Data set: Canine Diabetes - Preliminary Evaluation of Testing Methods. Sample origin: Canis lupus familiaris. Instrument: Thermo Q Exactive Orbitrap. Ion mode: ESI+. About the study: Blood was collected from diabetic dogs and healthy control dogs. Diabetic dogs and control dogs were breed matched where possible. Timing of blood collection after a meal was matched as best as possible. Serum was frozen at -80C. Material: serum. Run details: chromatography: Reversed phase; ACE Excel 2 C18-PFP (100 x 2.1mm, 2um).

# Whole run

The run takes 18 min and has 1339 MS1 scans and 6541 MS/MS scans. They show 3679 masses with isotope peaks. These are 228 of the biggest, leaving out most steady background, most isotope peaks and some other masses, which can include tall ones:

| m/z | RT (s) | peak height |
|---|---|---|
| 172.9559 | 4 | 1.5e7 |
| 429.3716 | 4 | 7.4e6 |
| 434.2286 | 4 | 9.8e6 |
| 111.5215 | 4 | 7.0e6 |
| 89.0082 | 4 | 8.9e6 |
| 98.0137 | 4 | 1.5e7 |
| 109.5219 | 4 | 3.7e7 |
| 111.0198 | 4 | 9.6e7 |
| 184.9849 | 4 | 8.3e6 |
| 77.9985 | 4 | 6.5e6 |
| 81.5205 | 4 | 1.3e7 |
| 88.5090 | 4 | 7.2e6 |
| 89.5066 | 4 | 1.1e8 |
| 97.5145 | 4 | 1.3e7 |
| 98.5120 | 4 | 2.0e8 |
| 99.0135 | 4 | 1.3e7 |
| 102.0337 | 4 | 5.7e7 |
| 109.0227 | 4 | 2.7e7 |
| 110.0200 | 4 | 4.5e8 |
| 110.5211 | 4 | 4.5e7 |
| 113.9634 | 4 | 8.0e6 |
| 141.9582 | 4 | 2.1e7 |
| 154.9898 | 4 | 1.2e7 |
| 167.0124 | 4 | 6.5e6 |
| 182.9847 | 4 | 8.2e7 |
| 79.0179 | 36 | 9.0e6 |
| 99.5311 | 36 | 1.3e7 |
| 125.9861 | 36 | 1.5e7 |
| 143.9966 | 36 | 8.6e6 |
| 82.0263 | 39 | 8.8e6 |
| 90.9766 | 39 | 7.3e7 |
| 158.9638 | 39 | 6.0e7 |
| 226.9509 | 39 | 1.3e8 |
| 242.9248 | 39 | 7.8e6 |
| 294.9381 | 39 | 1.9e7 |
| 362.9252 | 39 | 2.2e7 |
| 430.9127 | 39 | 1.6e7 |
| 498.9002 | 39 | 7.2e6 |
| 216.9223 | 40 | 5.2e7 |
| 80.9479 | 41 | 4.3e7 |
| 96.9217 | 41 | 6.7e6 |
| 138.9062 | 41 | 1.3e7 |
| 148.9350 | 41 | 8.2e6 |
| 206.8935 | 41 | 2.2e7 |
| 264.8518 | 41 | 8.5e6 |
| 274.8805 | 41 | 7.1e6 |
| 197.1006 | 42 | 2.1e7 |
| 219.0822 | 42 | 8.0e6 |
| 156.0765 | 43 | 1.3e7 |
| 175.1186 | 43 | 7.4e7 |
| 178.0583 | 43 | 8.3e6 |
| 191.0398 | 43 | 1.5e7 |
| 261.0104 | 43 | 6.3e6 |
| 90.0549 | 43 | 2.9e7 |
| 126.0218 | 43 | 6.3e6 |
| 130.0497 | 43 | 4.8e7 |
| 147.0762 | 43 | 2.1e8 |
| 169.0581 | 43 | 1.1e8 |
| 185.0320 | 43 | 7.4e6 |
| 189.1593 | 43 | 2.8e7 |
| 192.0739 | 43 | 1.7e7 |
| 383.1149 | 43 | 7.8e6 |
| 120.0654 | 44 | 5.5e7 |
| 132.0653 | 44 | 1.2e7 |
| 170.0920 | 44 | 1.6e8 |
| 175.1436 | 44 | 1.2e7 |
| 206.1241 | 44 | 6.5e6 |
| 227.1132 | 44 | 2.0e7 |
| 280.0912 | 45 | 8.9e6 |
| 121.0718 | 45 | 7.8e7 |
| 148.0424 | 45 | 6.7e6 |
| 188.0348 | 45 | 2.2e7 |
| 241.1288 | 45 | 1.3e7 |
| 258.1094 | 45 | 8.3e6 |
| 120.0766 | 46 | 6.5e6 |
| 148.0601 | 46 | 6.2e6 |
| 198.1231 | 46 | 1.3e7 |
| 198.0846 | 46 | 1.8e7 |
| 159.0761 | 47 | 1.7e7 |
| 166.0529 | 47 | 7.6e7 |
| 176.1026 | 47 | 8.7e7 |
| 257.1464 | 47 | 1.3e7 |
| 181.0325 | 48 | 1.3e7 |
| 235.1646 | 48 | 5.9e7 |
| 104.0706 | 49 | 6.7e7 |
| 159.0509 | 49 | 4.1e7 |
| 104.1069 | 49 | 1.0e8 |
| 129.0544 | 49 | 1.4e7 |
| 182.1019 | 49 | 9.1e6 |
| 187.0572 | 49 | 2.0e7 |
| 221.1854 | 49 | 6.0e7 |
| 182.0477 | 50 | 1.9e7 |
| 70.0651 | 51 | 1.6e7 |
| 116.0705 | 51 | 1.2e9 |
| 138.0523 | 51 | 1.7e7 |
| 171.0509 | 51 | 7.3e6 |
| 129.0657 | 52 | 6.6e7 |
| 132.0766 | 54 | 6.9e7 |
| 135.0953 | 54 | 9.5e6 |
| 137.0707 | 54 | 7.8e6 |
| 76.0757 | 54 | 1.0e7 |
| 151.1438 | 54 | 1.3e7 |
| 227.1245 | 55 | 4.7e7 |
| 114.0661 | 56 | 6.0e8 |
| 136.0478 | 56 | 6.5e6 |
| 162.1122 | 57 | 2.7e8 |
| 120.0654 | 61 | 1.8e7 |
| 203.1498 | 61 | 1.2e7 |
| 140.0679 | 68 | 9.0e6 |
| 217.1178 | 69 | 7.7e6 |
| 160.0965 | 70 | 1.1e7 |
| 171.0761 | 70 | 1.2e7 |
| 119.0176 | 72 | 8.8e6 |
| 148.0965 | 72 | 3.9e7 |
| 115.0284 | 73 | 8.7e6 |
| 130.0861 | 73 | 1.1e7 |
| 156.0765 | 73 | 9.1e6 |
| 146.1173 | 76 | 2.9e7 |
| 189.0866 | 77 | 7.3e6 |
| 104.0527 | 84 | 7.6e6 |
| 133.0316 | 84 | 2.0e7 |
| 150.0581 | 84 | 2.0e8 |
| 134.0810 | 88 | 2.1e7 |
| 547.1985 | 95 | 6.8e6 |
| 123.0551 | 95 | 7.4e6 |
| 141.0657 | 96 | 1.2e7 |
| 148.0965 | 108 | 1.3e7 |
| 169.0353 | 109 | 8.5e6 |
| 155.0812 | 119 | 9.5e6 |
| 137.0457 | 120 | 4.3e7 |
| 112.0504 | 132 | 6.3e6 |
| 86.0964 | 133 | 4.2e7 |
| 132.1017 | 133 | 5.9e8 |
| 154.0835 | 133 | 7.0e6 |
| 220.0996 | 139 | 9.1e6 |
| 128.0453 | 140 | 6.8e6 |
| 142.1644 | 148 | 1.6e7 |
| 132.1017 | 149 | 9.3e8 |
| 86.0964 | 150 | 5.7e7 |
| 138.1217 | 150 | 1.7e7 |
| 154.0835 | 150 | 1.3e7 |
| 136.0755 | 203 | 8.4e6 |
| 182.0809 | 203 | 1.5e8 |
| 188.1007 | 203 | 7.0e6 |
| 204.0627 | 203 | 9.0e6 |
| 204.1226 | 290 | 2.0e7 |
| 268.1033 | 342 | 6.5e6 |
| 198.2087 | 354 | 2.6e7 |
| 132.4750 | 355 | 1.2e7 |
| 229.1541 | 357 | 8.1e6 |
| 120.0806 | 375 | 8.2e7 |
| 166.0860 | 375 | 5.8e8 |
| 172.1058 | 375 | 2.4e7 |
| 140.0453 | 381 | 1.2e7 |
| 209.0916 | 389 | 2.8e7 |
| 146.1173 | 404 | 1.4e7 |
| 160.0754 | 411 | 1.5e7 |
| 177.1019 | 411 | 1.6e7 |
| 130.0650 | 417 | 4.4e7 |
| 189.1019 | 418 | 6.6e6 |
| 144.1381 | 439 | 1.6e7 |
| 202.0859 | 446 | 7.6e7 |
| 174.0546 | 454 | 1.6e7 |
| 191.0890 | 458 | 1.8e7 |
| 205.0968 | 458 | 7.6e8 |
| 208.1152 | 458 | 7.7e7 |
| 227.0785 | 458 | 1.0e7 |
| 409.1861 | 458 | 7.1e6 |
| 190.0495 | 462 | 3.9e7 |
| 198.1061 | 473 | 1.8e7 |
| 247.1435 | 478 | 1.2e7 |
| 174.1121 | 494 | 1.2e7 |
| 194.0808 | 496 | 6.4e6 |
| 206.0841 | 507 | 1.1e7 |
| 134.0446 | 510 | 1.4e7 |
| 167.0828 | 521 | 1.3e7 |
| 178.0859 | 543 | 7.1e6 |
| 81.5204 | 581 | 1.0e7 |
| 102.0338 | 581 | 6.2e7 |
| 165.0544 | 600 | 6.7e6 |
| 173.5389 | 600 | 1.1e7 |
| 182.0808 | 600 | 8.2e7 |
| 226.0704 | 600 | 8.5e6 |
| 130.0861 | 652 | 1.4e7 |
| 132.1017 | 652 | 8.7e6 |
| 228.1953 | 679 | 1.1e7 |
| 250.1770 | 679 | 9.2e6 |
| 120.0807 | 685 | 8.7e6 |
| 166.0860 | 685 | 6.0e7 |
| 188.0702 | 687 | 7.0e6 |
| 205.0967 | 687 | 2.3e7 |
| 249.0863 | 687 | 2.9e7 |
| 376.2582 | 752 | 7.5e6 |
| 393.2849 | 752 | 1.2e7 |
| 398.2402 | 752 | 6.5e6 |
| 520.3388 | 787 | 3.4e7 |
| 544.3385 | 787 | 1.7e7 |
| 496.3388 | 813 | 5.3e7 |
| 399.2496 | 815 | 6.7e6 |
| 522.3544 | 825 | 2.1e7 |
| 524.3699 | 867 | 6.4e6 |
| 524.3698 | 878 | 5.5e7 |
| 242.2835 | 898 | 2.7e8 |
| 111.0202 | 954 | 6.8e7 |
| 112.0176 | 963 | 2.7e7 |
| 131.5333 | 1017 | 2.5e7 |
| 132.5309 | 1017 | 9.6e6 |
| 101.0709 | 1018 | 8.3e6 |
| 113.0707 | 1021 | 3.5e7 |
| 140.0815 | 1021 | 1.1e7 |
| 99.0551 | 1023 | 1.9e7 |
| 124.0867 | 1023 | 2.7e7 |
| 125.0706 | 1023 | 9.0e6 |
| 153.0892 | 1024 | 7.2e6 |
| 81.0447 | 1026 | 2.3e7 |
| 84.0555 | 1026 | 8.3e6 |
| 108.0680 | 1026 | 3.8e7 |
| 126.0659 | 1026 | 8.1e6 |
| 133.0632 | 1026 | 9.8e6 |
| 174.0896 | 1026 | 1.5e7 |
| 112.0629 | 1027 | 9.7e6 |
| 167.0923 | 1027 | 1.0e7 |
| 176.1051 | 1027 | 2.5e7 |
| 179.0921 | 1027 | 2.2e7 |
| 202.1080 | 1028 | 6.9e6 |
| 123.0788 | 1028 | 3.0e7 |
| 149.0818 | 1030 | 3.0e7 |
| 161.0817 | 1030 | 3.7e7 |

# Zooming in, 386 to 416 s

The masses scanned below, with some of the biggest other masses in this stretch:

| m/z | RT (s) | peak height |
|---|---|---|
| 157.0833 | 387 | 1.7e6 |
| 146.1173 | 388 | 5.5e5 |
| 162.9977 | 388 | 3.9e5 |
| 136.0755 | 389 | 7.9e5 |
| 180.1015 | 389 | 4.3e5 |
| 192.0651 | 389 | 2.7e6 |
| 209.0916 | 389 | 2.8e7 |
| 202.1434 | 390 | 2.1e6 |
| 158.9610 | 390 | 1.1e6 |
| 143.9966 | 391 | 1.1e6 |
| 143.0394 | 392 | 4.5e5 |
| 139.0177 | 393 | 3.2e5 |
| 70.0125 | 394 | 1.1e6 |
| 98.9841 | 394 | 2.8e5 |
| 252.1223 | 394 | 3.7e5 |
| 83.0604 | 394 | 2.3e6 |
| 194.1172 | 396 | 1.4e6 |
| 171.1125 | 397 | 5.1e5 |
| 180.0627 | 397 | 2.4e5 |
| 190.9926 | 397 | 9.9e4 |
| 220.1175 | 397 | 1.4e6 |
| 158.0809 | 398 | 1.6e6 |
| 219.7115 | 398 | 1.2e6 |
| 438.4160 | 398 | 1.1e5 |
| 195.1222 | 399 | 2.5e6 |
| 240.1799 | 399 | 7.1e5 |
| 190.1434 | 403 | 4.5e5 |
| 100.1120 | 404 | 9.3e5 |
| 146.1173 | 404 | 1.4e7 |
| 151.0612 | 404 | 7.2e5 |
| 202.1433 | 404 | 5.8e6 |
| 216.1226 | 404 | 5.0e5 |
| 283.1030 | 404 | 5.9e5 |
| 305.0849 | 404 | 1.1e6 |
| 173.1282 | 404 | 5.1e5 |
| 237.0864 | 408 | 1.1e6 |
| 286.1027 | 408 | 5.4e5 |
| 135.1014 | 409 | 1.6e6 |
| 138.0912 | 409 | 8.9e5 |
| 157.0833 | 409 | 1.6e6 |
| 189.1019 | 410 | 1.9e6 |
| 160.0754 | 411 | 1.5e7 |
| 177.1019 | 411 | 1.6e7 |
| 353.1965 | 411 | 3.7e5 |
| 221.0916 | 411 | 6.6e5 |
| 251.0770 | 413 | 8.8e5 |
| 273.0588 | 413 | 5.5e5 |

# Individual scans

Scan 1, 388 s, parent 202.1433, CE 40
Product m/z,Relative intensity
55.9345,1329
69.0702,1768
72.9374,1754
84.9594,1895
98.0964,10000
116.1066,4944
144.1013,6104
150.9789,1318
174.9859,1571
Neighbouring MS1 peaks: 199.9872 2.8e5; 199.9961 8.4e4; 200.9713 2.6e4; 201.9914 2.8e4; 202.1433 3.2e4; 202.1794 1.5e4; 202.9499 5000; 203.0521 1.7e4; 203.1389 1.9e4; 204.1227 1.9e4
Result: Ion C10H20NO3+, likely [M+H]+ of C10H19NO3; structure open. Estimated probability 0.95. Likely class: Carboxylic acids and derivatives.
Possible structures for C10H19NO3 [M+H]+ (probability):
0.20 CCC(C)C(NCCC(C)=O)C(=O)O (in silico)
0.08 CC(=O)CC(C)NC(C(=O)O)C(C)C
0.72 other
Annotated peaks:
144.1013 C7H14NO2+
116.1066 C6H14NO+
98.0964 C6H12N+
69.0702 C5H9+

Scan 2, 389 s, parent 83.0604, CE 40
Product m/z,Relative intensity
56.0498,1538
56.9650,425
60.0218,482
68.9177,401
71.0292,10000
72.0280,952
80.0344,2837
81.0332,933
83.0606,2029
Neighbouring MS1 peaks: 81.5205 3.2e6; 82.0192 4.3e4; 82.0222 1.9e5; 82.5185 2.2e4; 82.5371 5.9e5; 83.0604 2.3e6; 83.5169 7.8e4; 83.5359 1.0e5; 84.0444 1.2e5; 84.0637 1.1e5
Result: Tentative composition C4H7N2+. A better scan would help confirm this. Some main peaks are unassigned, so the spectrum may be mixed.

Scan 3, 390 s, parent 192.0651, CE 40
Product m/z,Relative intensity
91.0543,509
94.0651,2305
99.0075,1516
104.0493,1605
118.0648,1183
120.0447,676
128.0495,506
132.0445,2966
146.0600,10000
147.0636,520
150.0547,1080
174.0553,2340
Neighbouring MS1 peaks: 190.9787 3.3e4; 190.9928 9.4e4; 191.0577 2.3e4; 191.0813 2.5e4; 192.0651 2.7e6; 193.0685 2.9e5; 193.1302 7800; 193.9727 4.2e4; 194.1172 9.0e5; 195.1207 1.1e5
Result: Composition C10H10NO3+; not identified further. Estimated probability 1.00.
Annotated peaks:
174.0553 C10H8NO2+
150.0547 C8H8NO2+
146.0600 C9H8NO+
132.0445 C8H6NO+
128.0495 C9H6N+
120.0447 C7H6NO+
118.0648 C8H8N+
104.0493 C7H6N+
99.0075 C4H3O3+
94.0651 C6H8N+
91.0543 C7H7+

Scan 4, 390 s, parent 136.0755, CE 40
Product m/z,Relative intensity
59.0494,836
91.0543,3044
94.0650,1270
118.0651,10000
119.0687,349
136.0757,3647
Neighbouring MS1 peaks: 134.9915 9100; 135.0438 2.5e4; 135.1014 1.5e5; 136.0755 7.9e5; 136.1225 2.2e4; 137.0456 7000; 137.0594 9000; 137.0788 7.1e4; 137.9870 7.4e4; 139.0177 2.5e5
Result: Composition C8H10NO+; not identified further. Estimated probability 1.00. Likely class: Organooxygen compounds. Possibly formed in the source.
Annotated peaks:
136.0757 C8H10NO+ precursor
118.0651 C8H8N+
94.0650 C6H8N+
91.0543 C7H7+
59.0494 C3H7O+

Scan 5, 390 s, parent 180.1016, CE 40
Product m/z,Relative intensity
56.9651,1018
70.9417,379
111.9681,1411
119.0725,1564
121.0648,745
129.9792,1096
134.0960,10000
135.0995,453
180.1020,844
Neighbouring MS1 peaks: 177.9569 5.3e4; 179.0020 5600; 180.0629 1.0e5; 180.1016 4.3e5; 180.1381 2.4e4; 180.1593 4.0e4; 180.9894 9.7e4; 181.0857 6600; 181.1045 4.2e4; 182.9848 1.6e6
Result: Ion C10H14NO2+, likely [M+H]+ of C10H13NO2; structure open. Estimated probability 0.97.
Annotated peaks:
180.1020 C10H14NO2+ precursor
134.0960 C9H12N+
121.0648 C8H9O+
119.0725 C8H9N+•

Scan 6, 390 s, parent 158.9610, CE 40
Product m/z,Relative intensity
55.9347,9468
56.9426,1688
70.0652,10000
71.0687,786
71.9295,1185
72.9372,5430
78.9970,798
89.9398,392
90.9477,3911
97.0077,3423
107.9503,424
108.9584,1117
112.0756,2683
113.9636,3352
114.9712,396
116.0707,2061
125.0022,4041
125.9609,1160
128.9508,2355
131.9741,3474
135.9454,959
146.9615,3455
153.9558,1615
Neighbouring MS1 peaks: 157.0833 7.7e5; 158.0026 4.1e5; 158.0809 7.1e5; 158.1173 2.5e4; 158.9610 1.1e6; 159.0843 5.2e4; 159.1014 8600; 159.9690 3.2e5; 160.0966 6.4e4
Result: Likely iron adduct ion: FeC3H5NO3+. Estimated probability 0.97.

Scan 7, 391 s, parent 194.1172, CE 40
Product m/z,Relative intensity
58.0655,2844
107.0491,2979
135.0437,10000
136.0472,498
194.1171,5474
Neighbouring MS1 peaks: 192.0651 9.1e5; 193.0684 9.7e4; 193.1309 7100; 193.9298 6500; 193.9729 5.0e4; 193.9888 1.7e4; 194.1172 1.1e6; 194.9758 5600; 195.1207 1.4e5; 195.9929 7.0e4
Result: Tentatively (4-carboxyphenyl)methyl-trimethylazanium, C[N+](C)(C)Cc1ccc(C(=O)O)cc1 (C11H16NO2, [M]+). Estimated probability 0.58.
Possible structures for C11H16NO2 [M]+ (probability):
0.58 (4-carboxyphenyl)methyl-trimethylazanium, C[N+](C)(C)Cc1ccc(C(=O)O)cc1
0.06 (3-carboxyphenyl)methyl-trimethylazanium, C[N+](C)(C)Cc1cccc(C(=O)O)c1
0.36 other
Annotated peaks:
194.1171 C11H16NO2+ precursor
135.0437 C8H7O2+
107.0491 C7H7O+
58.0655 C3H8N+

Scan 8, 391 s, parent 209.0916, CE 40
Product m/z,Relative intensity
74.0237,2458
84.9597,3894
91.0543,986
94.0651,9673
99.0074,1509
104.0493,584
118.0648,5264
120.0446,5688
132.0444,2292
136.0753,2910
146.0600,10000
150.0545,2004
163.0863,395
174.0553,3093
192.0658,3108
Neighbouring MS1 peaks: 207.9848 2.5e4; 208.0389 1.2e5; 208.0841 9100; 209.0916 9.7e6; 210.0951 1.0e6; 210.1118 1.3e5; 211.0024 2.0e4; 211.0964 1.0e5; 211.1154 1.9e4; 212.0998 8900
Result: Level 2: Kynurenine | C10H12N2O3 | [M+H]+ | Nc1ccccc1C(=O)CC(N)C(=O)O. Compound class: Organic oxygen compounds > Organooxygen compounds.
Annotated peaks:
192.0658 C10H10NO3+
174.0553 C10H8NO2+
150.0545 C8H8NO2+
146.0600 C9H8NO+
136.0753 C8H10NO+ (piece *CC(=O)c1ccccc1N)
132.0444 C8H6NO+
120.0446 C7H6NO+ (piece *C(=O)c1ccccc1N)
118.0648 C8H8N+
104.0493 C7H6N+
99.0074 C4H3O3+
94.0651 C6H8N+ (piece *c1ccccc1N)
74.0237 C2H4NO2+

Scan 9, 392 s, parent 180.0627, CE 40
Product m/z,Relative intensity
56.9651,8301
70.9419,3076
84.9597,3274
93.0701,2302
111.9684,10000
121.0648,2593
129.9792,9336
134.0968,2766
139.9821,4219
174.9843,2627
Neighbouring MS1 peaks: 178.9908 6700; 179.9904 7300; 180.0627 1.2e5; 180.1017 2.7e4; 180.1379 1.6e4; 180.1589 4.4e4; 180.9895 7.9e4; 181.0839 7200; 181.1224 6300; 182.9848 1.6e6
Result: Composition C7H11NNaO3+; not identified further. Another ion of the same compound would help confirm this. Some main peaks are unassigned, so the spectrum may be mixed.

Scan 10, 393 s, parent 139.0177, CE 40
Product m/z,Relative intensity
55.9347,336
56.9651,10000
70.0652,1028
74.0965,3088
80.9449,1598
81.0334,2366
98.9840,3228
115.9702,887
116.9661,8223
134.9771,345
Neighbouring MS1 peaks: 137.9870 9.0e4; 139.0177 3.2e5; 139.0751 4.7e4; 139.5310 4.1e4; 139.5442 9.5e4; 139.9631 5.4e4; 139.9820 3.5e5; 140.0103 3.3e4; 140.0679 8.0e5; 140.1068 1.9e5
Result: Likely calcium adduct ion: CaC4H7N2O+. Estimated probability 0.55.

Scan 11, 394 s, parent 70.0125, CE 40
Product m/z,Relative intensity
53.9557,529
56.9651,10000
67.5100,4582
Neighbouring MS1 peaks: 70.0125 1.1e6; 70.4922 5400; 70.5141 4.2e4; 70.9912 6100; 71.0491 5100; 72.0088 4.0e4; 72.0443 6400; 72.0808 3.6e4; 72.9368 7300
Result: Reads as inorganic or metal-containing ion. A better scan would help confirm this. Estimated probability 0.78.

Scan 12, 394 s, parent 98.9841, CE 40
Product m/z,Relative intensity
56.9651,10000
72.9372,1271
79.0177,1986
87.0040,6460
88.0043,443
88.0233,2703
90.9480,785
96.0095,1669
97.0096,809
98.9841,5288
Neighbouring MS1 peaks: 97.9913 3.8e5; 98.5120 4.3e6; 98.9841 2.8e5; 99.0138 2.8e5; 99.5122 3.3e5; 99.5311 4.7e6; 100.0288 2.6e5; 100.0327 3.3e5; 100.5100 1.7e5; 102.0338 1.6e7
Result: Tentative composition C2H4KO2+. Some main peaks are unassigned, so the spectrum may be mixed. The spectrum may be mixed.

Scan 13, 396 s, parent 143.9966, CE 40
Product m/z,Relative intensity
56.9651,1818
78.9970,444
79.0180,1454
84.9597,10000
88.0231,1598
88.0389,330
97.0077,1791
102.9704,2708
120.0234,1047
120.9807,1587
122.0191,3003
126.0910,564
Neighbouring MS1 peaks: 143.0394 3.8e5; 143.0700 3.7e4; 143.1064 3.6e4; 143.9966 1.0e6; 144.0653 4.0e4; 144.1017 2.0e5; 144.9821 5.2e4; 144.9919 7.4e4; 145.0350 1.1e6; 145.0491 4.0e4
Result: Not annotated.

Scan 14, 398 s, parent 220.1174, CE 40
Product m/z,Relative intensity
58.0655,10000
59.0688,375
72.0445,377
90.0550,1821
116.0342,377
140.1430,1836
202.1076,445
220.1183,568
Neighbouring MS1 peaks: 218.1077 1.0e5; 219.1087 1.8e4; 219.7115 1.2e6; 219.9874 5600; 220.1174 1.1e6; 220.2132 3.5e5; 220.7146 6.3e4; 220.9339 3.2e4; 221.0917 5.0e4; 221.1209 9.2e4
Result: [M+H]+ of C9H17NO5, probably pantothenic acid, CC(C)(CO)C(O)C(=O)NCCC(=O)O. Estimated probability 0.80. The spectrum may be mixed.
Possible structures for C9H17NO5 [M+H]+ (probability):
0.80 pantothenic acid, CC(C)(CO)C(O)C(=O)NCCC(=O)O
0.20 other
Annotated peaks:
220.1183 C9H18NO5+ precursor
202.1076 C9H16NO4+
90.0550 C3H8NO2+
58.0655 C3H8N+

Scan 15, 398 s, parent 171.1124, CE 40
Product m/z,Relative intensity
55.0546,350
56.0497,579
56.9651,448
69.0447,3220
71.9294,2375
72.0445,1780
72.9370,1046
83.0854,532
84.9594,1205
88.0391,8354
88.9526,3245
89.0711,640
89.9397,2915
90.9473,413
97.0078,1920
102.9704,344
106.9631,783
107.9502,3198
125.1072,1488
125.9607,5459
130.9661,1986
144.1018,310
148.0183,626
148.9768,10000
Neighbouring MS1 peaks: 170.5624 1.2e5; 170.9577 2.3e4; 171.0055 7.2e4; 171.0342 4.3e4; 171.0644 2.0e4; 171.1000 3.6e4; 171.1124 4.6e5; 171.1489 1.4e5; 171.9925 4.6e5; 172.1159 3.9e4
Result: Composition C8H15N2O2+; not identified further. Some main peaks are unassigned, so the spectrum may be mixed.

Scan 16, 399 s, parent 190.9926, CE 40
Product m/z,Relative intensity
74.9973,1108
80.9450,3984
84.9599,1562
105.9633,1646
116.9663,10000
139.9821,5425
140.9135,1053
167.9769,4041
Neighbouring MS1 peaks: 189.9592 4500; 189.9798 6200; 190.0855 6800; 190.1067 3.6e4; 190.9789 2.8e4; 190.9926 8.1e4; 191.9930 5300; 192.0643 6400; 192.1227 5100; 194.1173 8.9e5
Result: Reads as inorganic or metal-containing ion. Estimated probability 0.80.

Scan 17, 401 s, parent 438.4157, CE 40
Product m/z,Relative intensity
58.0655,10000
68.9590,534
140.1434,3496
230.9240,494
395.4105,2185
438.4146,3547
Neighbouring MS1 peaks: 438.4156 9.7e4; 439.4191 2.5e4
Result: Neutral losses: HNCO to 395.4105.

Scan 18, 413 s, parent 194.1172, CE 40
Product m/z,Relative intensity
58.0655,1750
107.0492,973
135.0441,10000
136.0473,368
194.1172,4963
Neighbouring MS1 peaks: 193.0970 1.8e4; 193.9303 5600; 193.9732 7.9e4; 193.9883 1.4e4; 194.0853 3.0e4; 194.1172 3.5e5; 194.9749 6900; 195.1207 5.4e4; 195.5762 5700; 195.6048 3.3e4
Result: Tentatively (4-carboxyphenyl)methyl-trimethylazanium, C[N+](C)(C)Cc1ccc(C(=O)O)cc1 (C11H16NO2, [M]+). Estimated probability 0.57.
Possible structures for C11H16NO2 [M]+ (probability):
0.57 (4-carboxyphenyl)methyl-trimethylazanium, C[N+](C)(C)Cc1ccc(C(=O)O)cc1
0.06 (3-carboxyphenyl)methyl-trimethylazanium, C[N+](C)(C)Cc1cccc(C(=O)O)c1
0.37 other
Annotated peaks:
194.1172 C11H16NO2+ precursor
135.0441 C8H7O2+
107.0492 C7H7O+
58.0655 C3H8N+

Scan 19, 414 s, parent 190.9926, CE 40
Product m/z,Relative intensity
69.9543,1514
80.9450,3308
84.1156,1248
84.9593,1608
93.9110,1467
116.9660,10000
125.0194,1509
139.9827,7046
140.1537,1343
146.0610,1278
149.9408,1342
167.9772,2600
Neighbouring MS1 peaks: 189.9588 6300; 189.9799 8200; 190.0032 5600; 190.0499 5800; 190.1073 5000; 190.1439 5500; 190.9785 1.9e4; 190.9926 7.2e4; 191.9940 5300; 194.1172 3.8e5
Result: Reads as inorganic or metal-containing ion. Estimated probability 0.65.

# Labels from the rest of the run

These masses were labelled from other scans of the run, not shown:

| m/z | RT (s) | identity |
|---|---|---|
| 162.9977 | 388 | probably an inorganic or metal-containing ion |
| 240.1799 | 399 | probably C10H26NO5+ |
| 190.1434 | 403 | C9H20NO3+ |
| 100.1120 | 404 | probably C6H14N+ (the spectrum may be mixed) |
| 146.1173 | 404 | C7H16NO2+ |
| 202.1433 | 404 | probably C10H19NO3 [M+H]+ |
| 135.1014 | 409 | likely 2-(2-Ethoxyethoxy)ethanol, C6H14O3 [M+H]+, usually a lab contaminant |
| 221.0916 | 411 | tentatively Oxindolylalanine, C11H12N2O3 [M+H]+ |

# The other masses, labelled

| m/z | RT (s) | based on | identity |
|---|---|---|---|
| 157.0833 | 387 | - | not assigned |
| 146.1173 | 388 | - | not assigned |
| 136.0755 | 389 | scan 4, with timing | C8H10NO+, probably an in-source fragment of the molecule that gives 209.0916 (putatively Kynurenine) |
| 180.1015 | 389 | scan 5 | probably C10H13NO2 [M+H]+ |
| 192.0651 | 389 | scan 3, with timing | probably [M+H-NH3]+ of the molecule that gives 209.0916 (putatively Kynurenine) |
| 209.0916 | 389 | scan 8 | putatively Kynurenine, C10H12N2O3 [M+H]+ |
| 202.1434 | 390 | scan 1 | probably C10H19NO3 [M+H]+ |
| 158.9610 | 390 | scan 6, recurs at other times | probably an iron adduct ion (perhaps background, or a peak's tail) |
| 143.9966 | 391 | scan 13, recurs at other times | not assigned (perhaps background, or a peak's tail) |
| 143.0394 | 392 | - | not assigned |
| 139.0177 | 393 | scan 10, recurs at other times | probably a calcium adduct ion (perhaps background, or a peak's tail) |
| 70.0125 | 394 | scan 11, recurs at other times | probably an inorganic or metal-containing ion (perhaps background, or a peak's tail) |
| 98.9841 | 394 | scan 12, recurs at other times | tentatively C2H4KO2+ (the spectrum may be mixed) (perhaps background, or a peak's tail) |
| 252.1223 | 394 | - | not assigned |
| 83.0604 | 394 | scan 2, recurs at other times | tentatively C4H7N2+ (the spectrum may be mixed) (perhaps background, or a peak's tail) |
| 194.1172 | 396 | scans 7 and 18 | tentatively (4-carboxyphenyl)methyl-trimethylazanium, C11H16NO2 [M]+, usually a lab contaminant |
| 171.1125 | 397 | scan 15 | probably C8H15N2O2+ (the spectrum may be mixed) |
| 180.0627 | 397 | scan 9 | probably C7H11NNaO3+ (the spectrum may be mixed) |
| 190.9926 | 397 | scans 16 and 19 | probably an inorganic or metal-containing ion |
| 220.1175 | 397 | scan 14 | likely pantothenic acid, C9H17NO5 [M+H]+ (the spectrum may be mixed) |
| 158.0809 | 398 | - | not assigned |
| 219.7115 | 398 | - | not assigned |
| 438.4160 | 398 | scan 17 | not assigned |
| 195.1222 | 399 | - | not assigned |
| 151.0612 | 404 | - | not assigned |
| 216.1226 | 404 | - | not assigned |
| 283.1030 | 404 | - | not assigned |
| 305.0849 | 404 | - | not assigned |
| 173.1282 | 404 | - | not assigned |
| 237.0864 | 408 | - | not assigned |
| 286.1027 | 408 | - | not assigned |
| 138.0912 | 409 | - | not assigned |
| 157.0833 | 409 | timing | probably [M+Na]+ of the molecule that gives 135.1014 (likely 2-(2-Ethoxyethoxy)ethanol), usually a lab contaminant |
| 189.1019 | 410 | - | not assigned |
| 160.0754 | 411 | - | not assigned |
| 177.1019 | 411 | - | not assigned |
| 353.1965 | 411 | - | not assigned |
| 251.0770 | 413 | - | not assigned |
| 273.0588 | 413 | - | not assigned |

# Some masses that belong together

- At 389 s, 3 masses probably come from one molecule, putatively Kynurenine (C10H12N2O3): 209.0916 [M+H]+, 192.0651 [M+H-NH3]+ and 136.0755 fragment.
- At 409 s, 2 masses probably come from one molecule, likely 2-(2-Ethoxyethoxy)ethanol (C6H14O3), usually a lab contaminant: 135.1014 [M+H]+ and 157.0833 [M+Na]+.